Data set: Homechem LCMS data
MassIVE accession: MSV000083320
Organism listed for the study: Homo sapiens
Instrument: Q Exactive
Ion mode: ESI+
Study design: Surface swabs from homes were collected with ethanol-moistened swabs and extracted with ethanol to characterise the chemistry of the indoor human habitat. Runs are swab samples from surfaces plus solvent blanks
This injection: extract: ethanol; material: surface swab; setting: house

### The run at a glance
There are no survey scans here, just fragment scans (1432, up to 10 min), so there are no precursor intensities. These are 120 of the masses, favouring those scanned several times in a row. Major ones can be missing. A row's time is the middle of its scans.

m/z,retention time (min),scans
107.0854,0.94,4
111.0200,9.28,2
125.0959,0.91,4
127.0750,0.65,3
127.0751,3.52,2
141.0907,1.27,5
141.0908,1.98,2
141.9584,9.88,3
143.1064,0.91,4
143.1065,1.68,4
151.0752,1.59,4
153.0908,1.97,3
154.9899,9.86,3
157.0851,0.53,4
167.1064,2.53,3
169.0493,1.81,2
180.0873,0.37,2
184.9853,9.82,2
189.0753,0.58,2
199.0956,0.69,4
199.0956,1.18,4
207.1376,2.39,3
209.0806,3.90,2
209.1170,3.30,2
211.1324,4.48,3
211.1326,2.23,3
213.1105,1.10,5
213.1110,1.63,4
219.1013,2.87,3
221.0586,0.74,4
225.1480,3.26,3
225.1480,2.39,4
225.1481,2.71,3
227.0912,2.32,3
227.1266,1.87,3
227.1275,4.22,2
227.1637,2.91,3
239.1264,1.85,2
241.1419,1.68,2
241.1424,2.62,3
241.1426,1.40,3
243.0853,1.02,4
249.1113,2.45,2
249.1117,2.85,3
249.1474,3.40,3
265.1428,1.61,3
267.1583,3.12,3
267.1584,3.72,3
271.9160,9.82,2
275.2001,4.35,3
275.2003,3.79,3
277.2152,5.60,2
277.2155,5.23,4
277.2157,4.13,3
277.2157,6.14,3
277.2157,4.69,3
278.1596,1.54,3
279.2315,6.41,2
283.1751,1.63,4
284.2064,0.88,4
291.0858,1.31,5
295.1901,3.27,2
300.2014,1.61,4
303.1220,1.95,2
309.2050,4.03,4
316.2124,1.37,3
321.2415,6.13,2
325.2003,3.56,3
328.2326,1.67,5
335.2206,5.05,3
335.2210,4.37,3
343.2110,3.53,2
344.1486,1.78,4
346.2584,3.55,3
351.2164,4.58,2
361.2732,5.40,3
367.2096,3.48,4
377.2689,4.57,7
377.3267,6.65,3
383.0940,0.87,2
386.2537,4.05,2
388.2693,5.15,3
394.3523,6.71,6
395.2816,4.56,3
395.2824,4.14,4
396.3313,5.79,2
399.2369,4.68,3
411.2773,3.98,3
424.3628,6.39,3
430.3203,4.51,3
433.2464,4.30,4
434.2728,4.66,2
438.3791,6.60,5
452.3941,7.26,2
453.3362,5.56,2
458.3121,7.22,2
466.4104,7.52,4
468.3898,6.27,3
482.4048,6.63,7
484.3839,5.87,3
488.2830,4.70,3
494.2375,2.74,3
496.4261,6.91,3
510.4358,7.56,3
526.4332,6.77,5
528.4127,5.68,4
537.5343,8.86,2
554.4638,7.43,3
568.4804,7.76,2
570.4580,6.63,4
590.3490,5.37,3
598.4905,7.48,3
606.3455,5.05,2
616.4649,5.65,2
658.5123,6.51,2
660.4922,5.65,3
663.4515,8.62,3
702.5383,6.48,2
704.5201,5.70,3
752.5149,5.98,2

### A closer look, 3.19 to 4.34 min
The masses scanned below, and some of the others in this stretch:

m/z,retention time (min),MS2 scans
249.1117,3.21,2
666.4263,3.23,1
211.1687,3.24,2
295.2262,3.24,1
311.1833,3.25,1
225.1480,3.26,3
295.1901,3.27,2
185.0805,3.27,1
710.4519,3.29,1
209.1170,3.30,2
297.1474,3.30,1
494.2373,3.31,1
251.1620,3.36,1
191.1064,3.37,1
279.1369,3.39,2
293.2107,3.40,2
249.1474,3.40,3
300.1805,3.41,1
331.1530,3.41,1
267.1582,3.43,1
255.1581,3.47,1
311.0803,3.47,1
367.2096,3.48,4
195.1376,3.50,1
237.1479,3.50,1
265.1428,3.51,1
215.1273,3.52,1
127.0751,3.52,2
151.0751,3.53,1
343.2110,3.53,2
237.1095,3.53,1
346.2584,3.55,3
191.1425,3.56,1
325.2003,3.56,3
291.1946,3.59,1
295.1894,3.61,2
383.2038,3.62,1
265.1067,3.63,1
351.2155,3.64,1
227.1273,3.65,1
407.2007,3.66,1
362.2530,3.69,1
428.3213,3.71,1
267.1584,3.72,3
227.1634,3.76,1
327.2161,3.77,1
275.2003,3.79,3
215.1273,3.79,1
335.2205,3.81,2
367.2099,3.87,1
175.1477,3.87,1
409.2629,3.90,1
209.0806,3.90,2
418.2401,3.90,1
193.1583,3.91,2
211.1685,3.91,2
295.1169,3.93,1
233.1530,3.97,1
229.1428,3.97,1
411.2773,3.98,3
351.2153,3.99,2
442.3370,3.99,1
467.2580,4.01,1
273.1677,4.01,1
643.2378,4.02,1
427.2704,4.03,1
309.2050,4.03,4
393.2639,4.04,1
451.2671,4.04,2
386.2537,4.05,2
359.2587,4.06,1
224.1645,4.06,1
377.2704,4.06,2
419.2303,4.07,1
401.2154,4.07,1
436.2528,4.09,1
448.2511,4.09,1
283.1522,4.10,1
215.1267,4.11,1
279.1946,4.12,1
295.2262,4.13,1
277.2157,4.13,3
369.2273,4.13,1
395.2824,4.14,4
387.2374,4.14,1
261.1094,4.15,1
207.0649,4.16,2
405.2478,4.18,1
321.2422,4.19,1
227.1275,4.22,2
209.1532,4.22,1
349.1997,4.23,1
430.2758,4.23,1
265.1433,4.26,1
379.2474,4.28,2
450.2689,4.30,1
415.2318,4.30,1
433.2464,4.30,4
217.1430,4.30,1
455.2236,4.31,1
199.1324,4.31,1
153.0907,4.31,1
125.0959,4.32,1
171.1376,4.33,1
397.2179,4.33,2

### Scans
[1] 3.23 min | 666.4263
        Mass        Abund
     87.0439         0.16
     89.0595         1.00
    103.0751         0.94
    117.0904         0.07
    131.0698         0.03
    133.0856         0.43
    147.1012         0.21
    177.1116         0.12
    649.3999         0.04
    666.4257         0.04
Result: [M+NH4]+ of C29H60O15, probably COCCOCCOCCOCCOCCOCCOCCOCCOCCOCCOCCOCCOCCOCCO. Class: Organooxygen compounds.
Annotated peaks:
87.0439 = C4H7O2+
89.0595 = C4H9O2+
103.0751 = C5H11O2+ (*CCOCCOC)
117.0904 = C6H13O2+
133.0856 = C6H13O3+
147.1012 = C7H15O3+ (*CCOCCOCCOC)
177.1116 = C8H17O4+
649.3999 = C29H61O15+ (NH3 lost)
666.4257 = C29H64NO15+ (precursor)
Possible structures for C29H60O15 [M+NH4]+ (probability):
COCCOCCOCCOCCOCCOCCOCCOCCOCCOCCOCCOCCOCCOCCO, p=0.72
none of these, p=0.28

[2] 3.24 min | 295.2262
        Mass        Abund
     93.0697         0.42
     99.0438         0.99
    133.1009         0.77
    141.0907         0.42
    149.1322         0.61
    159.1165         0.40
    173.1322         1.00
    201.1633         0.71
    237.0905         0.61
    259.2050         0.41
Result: Ion C18H31O3+, likely [M+H]+ of C18H30O3; structure open.
Annotated peaks:
93.0697 = C7H9+
99.0438 = C5H7O2+
133.1009 = C10H13+
141.0907 = C8H13O2+
149.1322 = C11H17+
159.1165 = C12H15+
201.1633 = C15H21+
259.2050 = C18H27O+ (2 H2O lost)

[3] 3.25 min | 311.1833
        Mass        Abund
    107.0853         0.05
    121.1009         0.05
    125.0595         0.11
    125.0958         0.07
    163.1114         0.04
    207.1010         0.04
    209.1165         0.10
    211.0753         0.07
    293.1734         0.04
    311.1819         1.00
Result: Likely calcium adduct ion: CaC11H31N2O5+.

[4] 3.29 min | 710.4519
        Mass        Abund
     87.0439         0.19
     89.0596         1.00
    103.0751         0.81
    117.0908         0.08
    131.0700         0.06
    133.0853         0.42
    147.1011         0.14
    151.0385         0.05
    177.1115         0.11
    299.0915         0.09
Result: Ion C31H68NO16+, likely [M+NH4]+ of C31H64O16; structure open.
Annotated peaks:
87.0439 = C4H7O2+
89.0596 = C4H9O2+
103.0751 = C5H11O2+
117.0908 = C6H13O2+
131.0700 = C6H11O3+
133.0853 = C6H13O3+
147.1011 = C7H15O3+
151.0385 = C8H7O3+
177.1115 = C8H17O4+
299.0915 = C17H15O5+
Possible structures for C31H64O16 [M+NH4]+ (probability):
COCCOCCOCCOCCOCCOCCOCCOCCOCCOCCOCCOCCOCCOCCOCCO, p=0.15
OCCOCCOCCOCCOCCOCCOCCCOCCOCCOCCOCCOCCOCCOCCOCCO (in silico), p=0.03
CC(COCCOCCOCCOCCOCCOCCOCCO)OCCOCCOCCOCCOCCOCCOCCO (in silico), p=0.03
OCCOCCOCCOCCOCCOCCOCCOCCCOCCOCCOCCOCCOCCOCCOCCO (in silico), p=0.03
none of these, p=0.76

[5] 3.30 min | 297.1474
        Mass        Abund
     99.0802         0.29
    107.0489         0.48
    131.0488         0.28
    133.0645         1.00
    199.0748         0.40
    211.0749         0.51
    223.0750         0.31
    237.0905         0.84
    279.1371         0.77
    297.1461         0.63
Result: Losses from the precursor: H2O to 279.1371. Ranked ion formulas (unconfirmed): C19H21O3+ 0.89. If C19H21O3+: fragments: 279.1371 C19H19O2+, 237.0905 C16H13O2+, 223.0750 C15H11O2+, 211.0749 C14H11O2+, 199.0748 C13H11O2+, 133.0645 C9H9O+, 131.0488 C9H7O+, 107.0489 C7H7O+, 99.0802 C6H11O+.

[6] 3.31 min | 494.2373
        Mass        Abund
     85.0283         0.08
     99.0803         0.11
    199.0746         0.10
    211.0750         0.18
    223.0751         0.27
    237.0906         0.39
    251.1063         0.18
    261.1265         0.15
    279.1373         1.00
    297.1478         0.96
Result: The ion is C25H36NO9+.
Annotated peaks:
85.0283 = C4H5O2+
99.0803 = C6H11O+
199.0746 = C13H11O2+
211.0750 = C14H11O2+
223.0751 = C15H11O2+
237.0906 = C16H13O2+
251.1063 = C17H15O2+
261.1265 = C19H17O+
297.1478 = C19H21O3+

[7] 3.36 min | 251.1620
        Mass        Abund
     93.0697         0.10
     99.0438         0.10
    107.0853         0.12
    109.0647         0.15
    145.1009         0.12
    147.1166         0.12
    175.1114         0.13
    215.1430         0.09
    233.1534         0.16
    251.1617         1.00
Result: Low-mass fragments fit 147.1166 C11H15+, 145.1009 C11H13+, 107.0853 C8H11+, 99.0438 C5H7O2+.

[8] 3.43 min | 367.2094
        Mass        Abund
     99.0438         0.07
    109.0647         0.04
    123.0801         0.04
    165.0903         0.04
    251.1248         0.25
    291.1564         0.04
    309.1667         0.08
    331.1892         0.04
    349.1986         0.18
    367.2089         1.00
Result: Likely magnesium adduct ion: MgC16H36O5Cl+.

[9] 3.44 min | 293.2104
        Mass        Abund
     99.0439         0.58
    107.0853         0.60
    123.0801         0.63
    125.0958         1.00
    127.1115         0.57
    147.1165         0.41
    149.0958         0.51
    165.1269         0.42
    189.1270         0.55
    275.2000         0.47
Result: Tentatively the lipid FA 18:4;O (C18H28O3, [M+H]+).
Annotated peaks:
99.0439 = C5H7O2+
107.0853 = C8H11+
123.0801 = C8H11O+
125.0958 = C8H13O+
127.1115 = C8H15O+
147.1165 = C11H15+
149.0958 = C10H13O+
165.1269 = C11H17O+
189.1270 = C13H17O+
275.2000 = C18H27O2+ (H2O lost)

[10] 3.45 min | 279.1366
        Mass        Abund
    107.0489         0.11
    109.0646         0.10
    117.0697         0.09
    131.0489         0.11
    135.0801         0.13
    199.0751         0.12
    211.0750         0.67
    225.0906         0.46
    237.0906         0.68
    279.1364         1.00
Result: Ion C19H19O2+, likely [M+H]+ of C19H18O2; structure open.
Annotated peaks:
107.0489 = C7H7O+
109.0646 = C7H9O+
117.0697 = C9H9+
131.0489 = C9H7O+
135.0801 = C9H11O+
199.0751 = C13H11O2+ (C6H8 lost)
211.0750 = C14H11O2+ (C5H8 lost)
225.0906 = C15H13O2+ (C4H6 lost)
237.0906 = C16H13O2+ (C3H6 lost)
279.1364 = C19H19O2+ (precursor)
Possible structures (probability):
Oc1ccc2cc1Oc1ccc(cc1)CCC=CC=CC2 as [M+H]+, p=0.26
Oc1ccc2cc1Oc1ccc(cc1)CCC=CC(O)CC2 as [M+H-H2O]+, p=0.04
none of these, p=0.70

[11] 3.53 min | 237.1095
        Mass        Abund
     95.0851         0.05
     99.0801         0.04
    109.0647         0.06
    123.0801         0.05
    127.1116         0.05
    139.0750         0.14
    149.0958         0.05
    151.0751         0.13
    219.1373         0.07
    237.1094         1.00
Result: Ion C11H18NaO4+, likely [M+Na]+ of C11H18O4; structure open. Another ion of the same compound would help confirm this.
Annotated peaks:
95.0851 = C7H11+
99.0801 = C6H11O+
109.0647 = C7H9O+
123.0801 = C8H11O+
127.1116 = C8H15O+
139.0750 = C8H11O2+ (C3H7NaO2 lost)
149.0958 = C10H13O+
151.0751 = C9H11O2+
237.1094 = C11H18NaO4+ (precursor)

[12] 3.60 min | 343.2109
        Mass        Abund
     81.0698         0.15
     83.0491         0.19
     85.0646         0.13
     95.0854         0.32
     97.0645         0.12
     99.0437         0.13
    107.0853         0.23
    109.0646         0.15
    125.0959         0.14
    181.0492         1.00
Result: Best ion formula, uncertain: C18H31O6+.
Annotated peaks:
81.0698 = C6H9+
83.0491 = C5H7O+
85.0646 = C5H9O+
95.0854 = C7H11+
97.0645 = C6H9O+
99.0437 = C5H7O2+
107.0853 = C8H11+
109.0646 = C7H9O+
125.0959 = C8H13O+
181.0492 = C9H9O4+

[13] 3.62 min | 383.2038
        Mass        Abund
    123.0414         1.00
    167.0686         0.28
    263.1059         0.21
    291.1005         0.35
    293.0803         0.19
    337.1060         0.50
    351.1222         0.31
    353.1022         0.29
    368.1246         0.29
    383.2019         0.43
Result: Best ion formula, uncertain: C18H32NaO7+. Another ion of the same compound would help confirm this.

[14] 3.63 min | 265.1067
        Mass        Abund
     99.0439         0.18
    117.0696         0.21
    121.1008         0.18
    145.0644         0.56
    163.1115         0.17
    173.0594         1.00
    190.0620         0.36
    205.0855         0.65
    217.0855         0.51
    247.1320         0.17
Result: The ion is C14H17O5+. This scan alone may not settle the call.
Annotated peaks:
99.0439 = C5H7O2+
117.0696 = C9H9+
121.1008 = C9H13+
145.0644 = C10H9O+
163.1115 = C11H15O+
173.0594 = C11H9O2+ (C3H8O3 lost)
190.0620 = C11H10O3+•
205.0855 = C12H13O3+ (C2H4O2 lost)
217.0855 = C13H13O3+ (CH4O2 lost)

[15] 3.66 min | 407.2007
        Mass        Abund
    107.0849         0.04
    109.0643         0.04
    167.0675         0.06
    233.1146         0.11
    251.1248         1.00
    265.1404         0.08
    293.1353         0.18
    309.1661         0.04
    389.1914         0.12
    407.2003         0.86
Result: Not annotated.

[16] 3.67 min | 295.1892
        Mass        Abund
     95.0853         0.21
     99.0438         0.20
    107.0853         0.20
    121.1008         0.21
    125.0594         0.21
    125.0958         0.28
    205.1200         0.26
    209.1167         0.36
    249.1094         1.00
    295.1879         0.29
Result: The ion is C17H27O4+.
Annotated peaks:
95.0853 = C7H11+
99.0438 = C5H7O2+
107.0853 = C8H11+
121.1008 = C9H13+
125.0594 = C7H9O2+
125.0958 = C8H13O+
209.1167 = C12H17O3+ (C5H10O lost)
295.1879 = C17H27O4+ (precursor)

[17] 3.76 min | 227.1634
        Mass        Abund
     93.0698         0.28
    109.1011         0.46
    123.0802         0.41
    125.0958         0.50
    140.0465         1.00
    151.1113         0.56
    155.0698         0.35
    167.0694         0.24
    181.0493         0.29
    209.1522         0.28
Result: Ion C13H23O3+, likely [M+H]+ of C13H22O3; structure open.
Annotated peaks:
93.0698 = C7H9+
109.1011 = C8H13+
123.0802 = C8H11O+
125.0958 = C8H13O+
151.1113 = C10H15O+ (C3H8O2 lost)
155.0698 = C8H11O3+ (C5H12 lost)
209.1522 = C13H21O2+ (H2O lost)

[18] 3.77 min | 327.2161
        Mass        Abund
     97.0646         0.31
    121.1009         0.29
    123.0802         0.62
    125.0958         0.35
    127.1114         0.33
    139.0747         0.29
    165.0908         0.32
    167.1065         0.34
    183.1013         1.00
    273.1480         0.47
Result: Ion C18H31O5+, likely [M+H]+ of C18H30O5; structure open.
Annotated peaks:
97.0646 = C6H9O+
121.1009 = C9H13+
123.0802 = C8H11O+
125.0958 = C8H13O+
127.1114 = C8H15O+
139.0747 = C8H11O2+
165.0908 = C10H13O2+
167.1065 = C10H15O2+
183.1013 = C10H15O3+

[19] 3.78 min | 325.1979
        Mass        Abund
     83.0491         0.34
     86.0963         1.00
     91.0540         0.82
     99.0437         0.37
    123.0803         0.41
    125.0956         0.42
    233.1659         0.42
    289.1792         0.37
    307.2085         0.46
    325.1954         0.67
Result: Low-mass fragments fit 125.0956 C8H13O+, 123.0803 C8H11O+, 99.0437 C5H7O2+, 91.0540 C7H7+, 86.0963 C5H12N+, 83.0491 C5H7O+.

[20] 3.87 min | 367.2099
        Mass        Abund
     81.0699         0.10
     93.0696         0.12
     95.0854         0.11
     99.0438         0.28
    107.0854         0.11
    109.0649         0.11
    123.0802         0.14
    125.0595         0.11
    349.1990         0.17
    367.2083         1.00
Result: Losses from the precursor: H2O to 349.1990. Low-mass fragments fit 125.0595 C7H9O2+, 123.0802 C8H11O+, 109.0649 C7H9O+, 107.0854 C8H11+, 99.0438 C5H7O2+, 95.0854 C7H11+, 93.0696 C7H9+, 81.0699 C6H9+.

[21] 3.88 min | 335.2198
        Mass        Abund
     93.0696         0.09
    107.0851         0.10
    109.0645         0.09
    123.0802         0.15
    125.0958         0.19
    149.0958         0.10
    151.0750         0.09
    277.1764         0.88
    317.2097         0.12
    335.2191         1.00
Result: Best ion formula, uncertain: C20H31O4+. This scan alone may not settle the call.

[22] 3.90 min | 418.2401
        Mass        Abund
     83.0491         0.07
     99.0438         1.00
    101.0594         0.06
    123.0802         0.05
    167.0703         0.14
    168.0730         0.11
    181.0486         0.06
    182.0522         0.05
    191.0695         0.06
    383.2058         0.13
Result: Low-mass fragments fit 167.0703 C9H11O3+, 101.0594 C5H9O2+, 99.0438 C5H7O2+, 83.0491 C5H7O+. Ranked ion formulas (unconfirmed): C18H37NNaO8+ 0.11.

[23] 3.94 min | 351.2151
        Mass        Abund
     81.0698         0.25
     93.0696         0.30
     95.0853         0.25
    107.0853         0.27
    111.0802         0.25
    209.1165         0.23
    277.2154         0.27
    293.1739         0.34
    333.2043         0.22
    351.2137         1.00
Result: Losses from the precursor: H2O to 333.2043, C2H2O3 to 277.2154. Ranked ion formulas (unconfirmed): C20H31O5+ 0.87. If C20H31O5+: peaks explained: 293.1739 C17H25O4+, 277.2154 C18H29O2+, 209.1165 C12H17O3+, 111.0802 C7H11O+, 107.0853 C8H11+, 95.0853 C7H11+, 93.0696 C7H9+, 81.0698 C6H9+. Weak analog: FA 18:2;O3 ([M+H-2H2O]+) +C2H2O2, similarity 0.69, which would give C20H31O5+.

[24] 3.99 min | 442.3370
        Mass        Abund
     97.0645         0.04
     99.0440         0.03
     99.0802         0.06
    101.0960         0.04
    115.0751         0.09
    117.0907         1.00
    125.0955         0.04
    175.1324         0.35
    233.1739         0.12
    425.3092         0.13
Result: Likely PPG (7), CC(O)COC(C)COC(C)COC(C)COC(C)COC(C)COC(C)CO or a close isomer (C21H44O8, [M+NH4]+). Class: Organooxygen compounds.
Annotated peaks:
99.0802 = C6H11O+
115.0751 = C6H11O2+
117.0907 = C6H13O2+
175.1324 = C9H19O3+
233.1739 = C12H25O4+
425.3092 = C21H45O8+ (NH3 lost)
Possible structures for C21H44O8 [M+NH4]+ (probability):
PPG (7), CC(O)COC(C)COC(C)COC(C)COC(C)COC(C)COC(C)CO, p=0.44
OCCCOCCCOCCCOCCCOCCCOCCCOCCCO, p=0.10
CC(O)COCC(C)OCC(C)OCC(C)OCC(C)OCC(C)OCC(C)O, p=0.07
none of these, p=0.39

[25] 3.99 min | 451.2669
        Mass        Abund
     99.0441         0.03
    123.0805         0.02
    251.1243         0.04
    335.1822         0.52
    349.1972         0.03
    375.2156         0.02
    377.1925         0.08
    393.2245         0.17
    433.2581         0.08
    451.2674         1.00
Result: Low-mass fragments fit 99.0441 C5H7O2+. Ranked ion formulas (unconfirmed): C23H40NaO7+ 0.10.

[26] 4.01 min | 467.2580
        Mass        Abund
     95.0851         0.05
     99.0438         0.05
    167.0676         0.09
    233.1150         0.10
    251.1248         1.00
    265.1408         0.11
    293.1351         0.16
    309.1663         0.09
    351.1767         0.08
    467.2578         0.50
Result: Low-mass fragments fit 99.0438 C5H7O2+, 95.0851 C7H11+.

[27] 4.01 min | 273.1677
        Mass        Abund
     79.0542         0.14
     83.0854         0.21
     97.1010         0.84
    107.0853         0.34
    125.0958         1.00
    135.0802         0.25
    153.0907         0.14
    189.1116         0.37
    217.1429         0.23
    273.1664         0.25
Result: Low-mass fragments fit 153.0907 C9H13O2+, 125.0958 C8H13O+, 107.0853 C8H11+, 97.1010 C7H13+, 83.0854 C6H11+, 79.0542 C6H7+.

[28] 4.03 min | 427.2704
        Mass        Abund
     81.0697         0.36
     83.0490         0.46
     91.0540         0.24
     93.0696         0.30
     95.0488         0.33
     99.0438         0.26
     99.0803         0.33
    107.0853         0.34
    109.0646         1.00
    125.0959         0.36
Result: Low-mass fragments fit 125.0959 C8H13O+, 109.0646 C7H9O+, 107.0853 C8H11+, 99.0803 C6H11O+, 99.0438 C5H7O2+, 95.0488 C6H7O+, 93.0696 C7H9+, 91.0540 C7H7+, 83.0490 C5H7O+, 81.0697 C6H9+. Ranked ion formulas (unconfirmed): C24H35N4O3+ 0.10.

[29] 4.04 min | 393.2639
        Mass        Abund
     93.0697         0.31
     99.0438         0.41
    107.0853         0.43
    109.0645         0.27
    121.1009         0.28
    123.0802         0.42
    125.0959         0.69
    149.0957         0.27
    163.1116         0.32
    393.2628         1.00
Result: Best ion formula, uncertain: C23H37O5+. This scan alone may not settle the call.
Annotated peaks:
93.0697 = C7H9+
99.0438 = C5H7O2+
107.0853 = C8H11+
109.0645 = C7H9O+
121.1009 = C9H13+
123.0802 = C8H11O+
125.0959 = C8H13O+
149.0957 = C10H13O+
163.1116 = C11H15O+
393.2628 = C23H37O5+ (precursor)

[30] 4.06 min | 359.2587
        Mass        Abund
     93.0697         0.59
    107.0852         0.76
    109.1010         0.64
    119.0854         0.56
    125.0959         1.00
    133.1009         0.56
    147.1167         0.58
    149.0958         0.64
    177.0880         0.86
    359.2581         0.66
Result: Best ion formula, uncertain: C23H35O3+.
Annotated peaks:
93.0697 = C7H9+
107.0852 = C8H11+
109.1010 = C8H13+
119.0854 = C9H11+
125.0959 = C8H13O+
133.1009 = C10H13+
147.1167 = C11H15+
149.0958 = C10H13O+
359.2581 = C23H35O3+ (precursor)

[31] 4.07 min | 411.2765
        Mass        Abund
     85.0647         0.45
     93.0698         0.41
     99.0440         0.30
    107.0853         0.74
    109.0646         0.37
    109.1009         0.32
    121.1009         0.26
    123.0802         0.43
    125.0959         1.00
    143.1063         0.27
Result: Low-mass fragments fit 143.1063 C8H15O2+, 125.0959 C8H13O+, 123.0802 C8H11O+, 121.1009 C9H13+, 109.1009 C8H13+, 109.0646 C7H9O+, 107.0853 C8H11+, 99.0440 C5H7O2+, 93.0698 C7H9+, 85.0647 C5H9O+. Ranked ion formulas (unconfirmed): C22H40N2O3P+ 0.20; C20H43O6S+ 0.13.

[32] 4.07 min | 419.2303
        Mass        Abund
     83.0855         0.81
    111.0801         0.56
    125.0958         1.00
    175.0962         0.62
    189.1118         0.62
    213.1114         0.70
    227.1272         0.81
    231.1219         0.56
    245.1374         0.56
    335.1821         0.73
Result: Low-mass fragments fit 125.0958 C8H13O+, 111.0801 C7H11O+, 83.0855 C6H11+.

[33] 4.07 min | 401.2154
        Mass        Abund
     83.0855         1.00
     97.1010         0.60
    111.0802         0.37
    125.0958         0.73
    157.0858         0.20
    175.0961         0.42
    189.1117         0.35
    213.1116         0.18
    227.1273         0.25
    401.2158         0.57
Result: Best ion formula, uncertain: C20H33O8+.
Annotated peaks:
83.0855 = C6H11+
97.1010 = C7H13+
111.0802 = C7H11O+
125.0958 = C8H13O+
157.0858 = C8H13O3+
175.0961 = C8H15O4+
189.1117 = C9H17O4+
213.1116 = C11H17O4+
227.1273 = C12H19O4+
401.2158 = C20H33O8+ (precursor)

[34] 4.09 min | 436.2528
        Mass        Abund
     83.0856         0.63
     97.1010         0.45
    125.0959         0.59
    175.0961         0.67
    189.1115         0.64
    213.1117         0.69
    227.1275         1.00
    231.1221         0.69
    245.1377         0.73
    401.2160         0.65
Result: Best ion formula, uncertain: C20H38NO9+.
Annotated peaks:
83.0856 = C6H11+
97.1010 = C7H13+
125.0959 = C8H13O+
175.0961 = C8H15O4+
189.1115 = C9H17O4+
213.1117 = C11H17O4+
227.1275 = C12H19O4+
231.1221 = C11H19O5+
245.1377 = C12H21O5+
401.2160 = C20H33O8+ (H2O + NH3 lost)

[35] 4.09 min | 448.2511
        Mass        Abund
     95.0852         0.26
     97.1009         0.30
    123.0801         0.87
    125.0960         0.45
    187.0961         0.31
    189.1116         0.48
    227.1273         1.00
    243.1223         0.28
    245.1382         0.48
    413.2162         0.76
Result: Best ion formula, uncertain: C21H38NO9+.
Annotated peaks:
95.0852 = C7H11+
97.1009 = C7H13+
123.0801 = C8H11O+
125.0960 = C8H13O+
187.0961 = C9H15O4+
189.1116 = C9H17O4+
227.1273 = C12H19O4+
243.1223 = C12H19O5+
245.1382 = C12H21O5+
413.2162 = C21H33O8+ (H2O + NH3 lost)

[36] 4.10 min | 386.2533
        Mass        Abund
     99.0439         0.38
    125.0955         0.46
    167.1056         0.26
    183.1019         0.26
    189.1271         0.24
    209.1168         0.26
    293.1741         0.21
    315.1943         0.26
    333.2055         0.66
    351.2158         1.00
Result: Best ion formula, uncertain: C20H36NO6+.
Annotated peaks:
99.0439 = C5H7O2+
125.0955 = C8H13O+
167.1056 = C10H15O2+
183.1019 = C10H15O3+
189.1271 = C13H17O+
209.1168 = C12H17O3+
293.1741 = C17H25O4+
315.1943 = C20H27O3+
333.2055 = C20H29O4+ (2 H2O + NH3 lost)
351.2158 = C20H31O5+ (H2O + NH3 lost)

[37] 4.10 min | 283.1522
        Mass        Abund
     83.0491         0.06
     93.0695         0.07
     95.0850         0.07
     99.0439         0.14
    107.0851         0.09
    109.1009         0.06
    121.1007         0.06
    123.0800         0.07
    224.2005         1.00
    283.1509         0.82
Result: Best ion formula, uncertain: C13H24NaO5+. Another ion of the same compound would help confirm this. Much of the strong signal is not assigned to this ion.

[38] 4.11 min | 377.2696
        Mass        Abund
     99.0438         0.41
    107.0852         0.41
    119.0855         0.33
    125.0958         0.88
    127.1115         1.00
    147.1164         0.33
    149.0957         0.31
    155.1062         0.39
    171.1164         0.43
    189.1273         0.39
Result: Best ion formula, uncertain: C23H37O4+. Another ion of the same compound would help confirm this.
Annotated peaks:
99.0438 = C5H7O2+
107.0852 = C8H11+
119.0855 = C9H11+
125.0958 = C8H13O+
127.1115 = C8H15O+
147.1164 = C11H15+
149.0957 = C10H13O+
155.1062 = C9H15O2+
171.1164 = C13H15+
189.1273 = C13H17O+

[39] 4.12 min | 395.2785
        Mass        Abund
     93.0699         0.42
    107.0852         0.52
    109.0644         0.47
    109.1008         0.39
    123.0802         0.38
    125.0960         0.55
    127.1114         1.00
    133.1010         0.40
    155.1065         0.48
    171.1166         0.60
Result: The ion is C23H39O5+. This scan alone may not settle the call.
Annotated peaks:
93.0699 = C7H9+
107.0852 = C8H11+
109.0644 = C7H9O+
109.1008 = C8H13+
123.0802 = C8H11O+
125.0960 = C8H13O+
127.1114 = C8H15O+
133.1010 = C10H13+
155.1065 = C9H15O2+
171.1166 = C13H15+

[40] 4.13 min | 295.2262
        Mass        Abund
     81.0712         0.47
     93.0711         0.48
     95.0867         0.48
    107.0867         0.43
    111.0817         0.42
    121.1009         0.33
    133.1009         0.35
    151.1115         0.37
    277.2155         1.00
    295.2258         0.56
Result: Ion C18H31O3+, likely [M+H]+ of C18H30O3; structure open. Class: Fatty Acyls. This scan alone may not settle the call.
Annotated peaks:
121.1009 = C9H13+
133.1009 = C10H13+
151.1115 = C10H15O+
277.2155 = C18H29O2+ (H2O lost)
295.2258 = C18H31O3+ (precursor)

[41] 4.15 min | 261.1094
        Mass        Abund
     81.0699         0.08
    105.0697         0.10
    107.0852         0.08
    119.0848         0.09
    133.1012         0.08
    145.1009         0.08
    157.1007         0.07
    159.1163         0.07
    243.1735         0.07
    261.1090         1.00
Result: Ion C13H18NaO4+, likely [M+Na]+ of C13H18O4; structure open.
Annotated peaks:
81.0699 = C6H9+
105.0697 = C8H9+
107.0852 = C8H11+
119.0848 = C9H11+
133.1012 = C10H13+
145.1009 = C11H13+
157.1007 = C12H13+
159.1163 = C12H15+
261.1090 = C13H18NaO4+ (precursor)

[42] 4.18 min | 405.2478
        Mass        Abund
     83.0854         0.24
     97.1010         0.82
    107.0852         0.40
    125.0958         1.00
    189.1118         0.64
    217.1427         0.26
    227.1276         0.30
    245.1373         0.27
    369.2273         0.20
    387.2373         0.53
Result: Best ion formula, uncertain: C20H37O8+.
Annotated peaks:
83.0854 = C6H11+
97.1010 = C7H13+
107.0852 = C8H11+
125.0958 = C8H13O+
189.1118 = C9H17O4+
217.1427 = C11H21O4+
227.1276 = C12H19O4+
245.1373 = C12H21O5+
369.2273 = C20H33O6+ (2 H2O lost)
387.2373 = C20H35O7+ (H2O lost)

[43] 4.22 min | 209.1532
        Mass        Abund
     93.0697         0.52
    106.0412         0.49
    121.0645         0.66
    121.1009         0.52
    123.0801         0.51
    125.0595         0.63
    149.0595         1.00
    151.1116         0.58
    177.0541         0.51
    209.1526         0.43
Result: Ion C13H21O2+, likely [M+H]+ of C13H20O2; structure open.
Annotated peaks:
93.0697 = C7H9+
106.0412 = C7H6O+•
121.0645 = C8H9O+ (C5H12O lost)
121.1009 = C9H13+ (C4H8O2 lost)
123.0801 = C8H11O+ (C5H10O lost)
125.0595 = C7H9O2+ (C6H12 lost)
151.1116 = C10H15O+ (C3H6O lost)
209.1526 = C13H21O2+ (precursor)

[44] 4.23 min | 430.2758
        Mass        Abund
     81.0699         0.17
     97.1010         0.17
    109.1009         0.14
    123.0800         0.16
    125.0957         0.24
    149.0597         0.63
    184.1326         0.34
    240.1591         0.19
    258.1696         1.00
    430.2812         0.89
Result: Low-mass fragments fit 125.0957 C8H13O+, 123.0800 C8H11O+, 109.1009 C8H13+, 97.1010 C7H13+, 81.0699 C6H9+.

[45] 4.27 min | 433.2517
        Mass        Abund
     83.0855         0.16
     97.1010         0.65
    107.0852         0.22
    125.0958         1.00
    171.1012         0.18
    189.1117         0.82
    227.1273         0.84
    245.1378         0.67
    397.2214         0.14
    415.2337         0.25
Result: Likely magnesium adduct ion: MgC18H39N3O5S+.

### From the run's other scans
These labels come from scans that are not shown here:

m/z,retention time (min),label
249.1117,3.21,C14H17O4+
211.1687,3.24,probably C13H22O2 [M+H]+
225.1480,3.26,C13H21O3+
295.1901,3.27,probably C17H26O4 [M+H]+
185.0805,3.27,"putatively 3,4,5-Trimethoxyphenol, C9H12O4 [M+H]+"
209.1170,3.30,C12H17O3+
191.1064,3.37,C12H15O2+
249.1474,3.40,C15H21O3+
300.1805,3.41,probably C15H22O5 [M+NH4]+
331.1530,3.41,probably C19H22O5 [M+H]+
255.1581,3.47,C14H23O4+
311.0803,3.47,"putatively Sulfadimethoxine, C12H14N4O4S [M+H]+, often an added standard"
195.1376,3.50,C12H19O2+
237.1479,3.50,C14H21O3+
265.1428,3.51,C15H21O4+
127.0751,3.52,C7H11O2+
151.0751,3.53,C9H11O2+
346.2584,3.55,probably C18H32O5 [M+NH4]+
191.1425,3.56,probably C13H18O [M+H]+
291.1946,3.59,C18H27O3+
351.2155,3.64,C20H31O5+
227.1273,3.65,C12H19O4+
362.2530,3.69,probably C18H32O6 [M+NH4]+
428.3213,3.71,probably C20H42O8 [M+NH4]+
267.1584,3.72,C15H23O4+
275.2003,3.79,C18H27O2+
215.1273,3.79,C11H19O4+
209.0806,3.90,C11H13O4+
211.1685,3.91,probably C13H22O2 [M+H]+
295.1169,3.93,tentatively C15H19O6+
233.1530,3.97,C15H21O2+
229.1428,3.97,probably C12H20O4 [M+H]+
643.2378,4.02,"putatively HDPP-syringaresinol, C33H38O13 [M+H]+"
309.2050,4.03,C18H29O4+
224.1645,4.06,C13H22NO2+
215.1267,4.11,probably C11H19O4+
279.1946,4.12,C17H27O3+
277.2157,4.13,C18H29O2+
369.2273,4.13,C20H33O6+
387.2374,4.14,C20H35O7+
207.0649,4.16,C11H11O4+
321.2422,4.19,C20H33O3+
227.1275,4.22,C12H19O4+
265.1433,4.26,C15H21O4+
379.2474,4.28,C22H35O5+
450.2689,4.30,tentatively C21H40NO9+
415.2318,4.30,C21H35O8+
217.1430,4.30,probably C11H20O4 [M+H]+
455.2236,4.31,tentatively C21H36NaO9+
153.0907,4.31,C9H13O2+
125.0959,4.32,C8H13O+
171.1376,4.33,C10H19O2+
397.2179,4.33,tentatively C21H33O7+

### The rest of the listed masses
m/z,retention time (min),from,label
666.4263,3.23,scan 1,"likely COCCOCCOCCOCCOCCOCCOCCOCCOCCOCCOCCOCCOCCOCCO, C29H60O15 [M+NH4]+, usually a lab contaminant"
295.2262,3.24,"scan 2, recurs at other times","probably C18H30O3 [M+H]+ (perhaps background, or a peak's tail)"
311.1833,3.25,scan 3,probably a calcium adduct ion
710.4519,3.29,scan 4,"probably C31H64O16 [M+NH4]+, in a PEG-type series, so probably a contaminant"
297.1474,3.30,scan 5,unknown
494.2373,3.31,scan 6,C25H36NO9+
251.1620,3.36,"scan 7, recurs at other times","unknown (perhaps background, or a peak's tail)"
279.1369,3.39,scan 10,probably C19H18O2 [M+H]+
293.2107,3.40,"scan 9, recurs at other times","tentatively FA 18:4;O, C18H28O3 [M+H]+ (perhaps background, or a peak's tail)"
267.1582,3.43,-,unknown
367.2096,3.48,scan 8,probably a magnesium adduct ion
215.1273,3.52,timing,probably [M+H]+ of the molecule that gives 237.1095 (C11H18O4)
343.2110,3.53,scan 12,tentatively C18H31O6+
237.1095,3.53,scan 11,probably C11H18O4 [M+Na]+
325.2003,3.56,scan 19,unknown
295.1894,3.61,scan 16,C17H27O4+
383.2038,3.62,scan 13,tentatively C18H32NaO7+
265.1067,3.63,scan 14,probably C14H17O5+
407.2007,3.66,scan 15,unknown
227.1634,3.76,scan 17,probably C13H22O3 [M+H]+
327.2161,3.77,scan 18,probably C18H30O5 [M+H]+
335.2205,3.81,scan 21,tentatively C20H31O4+
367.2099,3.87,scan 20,unknown
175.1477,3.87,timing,probably [M+H-2H2O]+ of the molecule that gives 211.1685 (C13H22O2)
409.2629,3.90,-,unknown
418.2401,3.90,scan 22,unknown
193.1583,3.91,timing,probably [M+H-H2O]+ of the molecule that gives 211.1685 (C13H22O2)
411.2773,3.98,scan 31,unknown
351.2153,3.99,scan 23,unknown
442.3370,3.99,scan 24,"likely PPG (7) or an isomer, C21H44O8 [M+NH4]+, usually a lab contaminant"
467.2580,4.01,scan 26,unknown
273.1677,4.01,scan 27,unknown
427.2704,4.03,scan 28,unknown
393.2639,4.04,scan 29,tentatively C23H37O5+
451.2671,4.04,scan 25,unknown
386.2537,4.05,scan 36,tentatively C20H36NO6+
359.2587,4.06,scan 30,tentatively C23H35O3+
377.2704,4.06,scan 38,tentatively C23H37O4+
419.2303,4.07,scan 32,unknown
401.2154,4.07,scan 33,tentatively C20H33O8+
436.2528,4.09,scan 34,tentatively C20H38NO9+
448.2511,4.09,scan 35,tentatively C21H38NO9+
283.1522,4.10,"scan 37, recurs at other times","tentatively C13H24NaO5+ (the spectrum may be mixed) (perhaps background, or a peak's tail)"
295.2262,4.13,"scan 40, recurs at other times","probably C18H30O3 [M+H]+ (perhaps background, or a peak's tail)"
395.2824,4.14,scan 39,probably C23H39O5+
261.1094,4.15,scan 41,probably C13H18O4 [M+Na]+
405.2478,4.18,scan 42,tentatively C20H37O8+
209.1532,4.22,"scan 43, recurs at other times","probably C13H20O2 [M+H]+ (perhaps background, or a peak's tail)"
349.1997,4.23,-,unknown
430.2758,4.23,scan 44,unknown
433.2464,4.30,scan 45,probably a magnesium adduct ion
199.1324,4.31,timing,probably [M+H-H2O]+ of the molecule that gives 217.1430 (C11H20O4)

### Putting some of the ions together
- At 3.53 min, 2 masses probably come from one molecule, C11H18O4: 237.1095 [M+Na]+ and 215.1273 [M+H]+.
- At 3.91 min, 3 masses probably come from one molecule, C13H22O2: 211.1685 [M+H]+, 193.1583 [M+H-H2O]+ and 175.1477 [M+H-2H2O]+.
- At 4.30 min, 2 masses probably come from one molecule, C11H20O4: 217.1430 [M+H]+ and 199.1324 [M+H-H2O]+.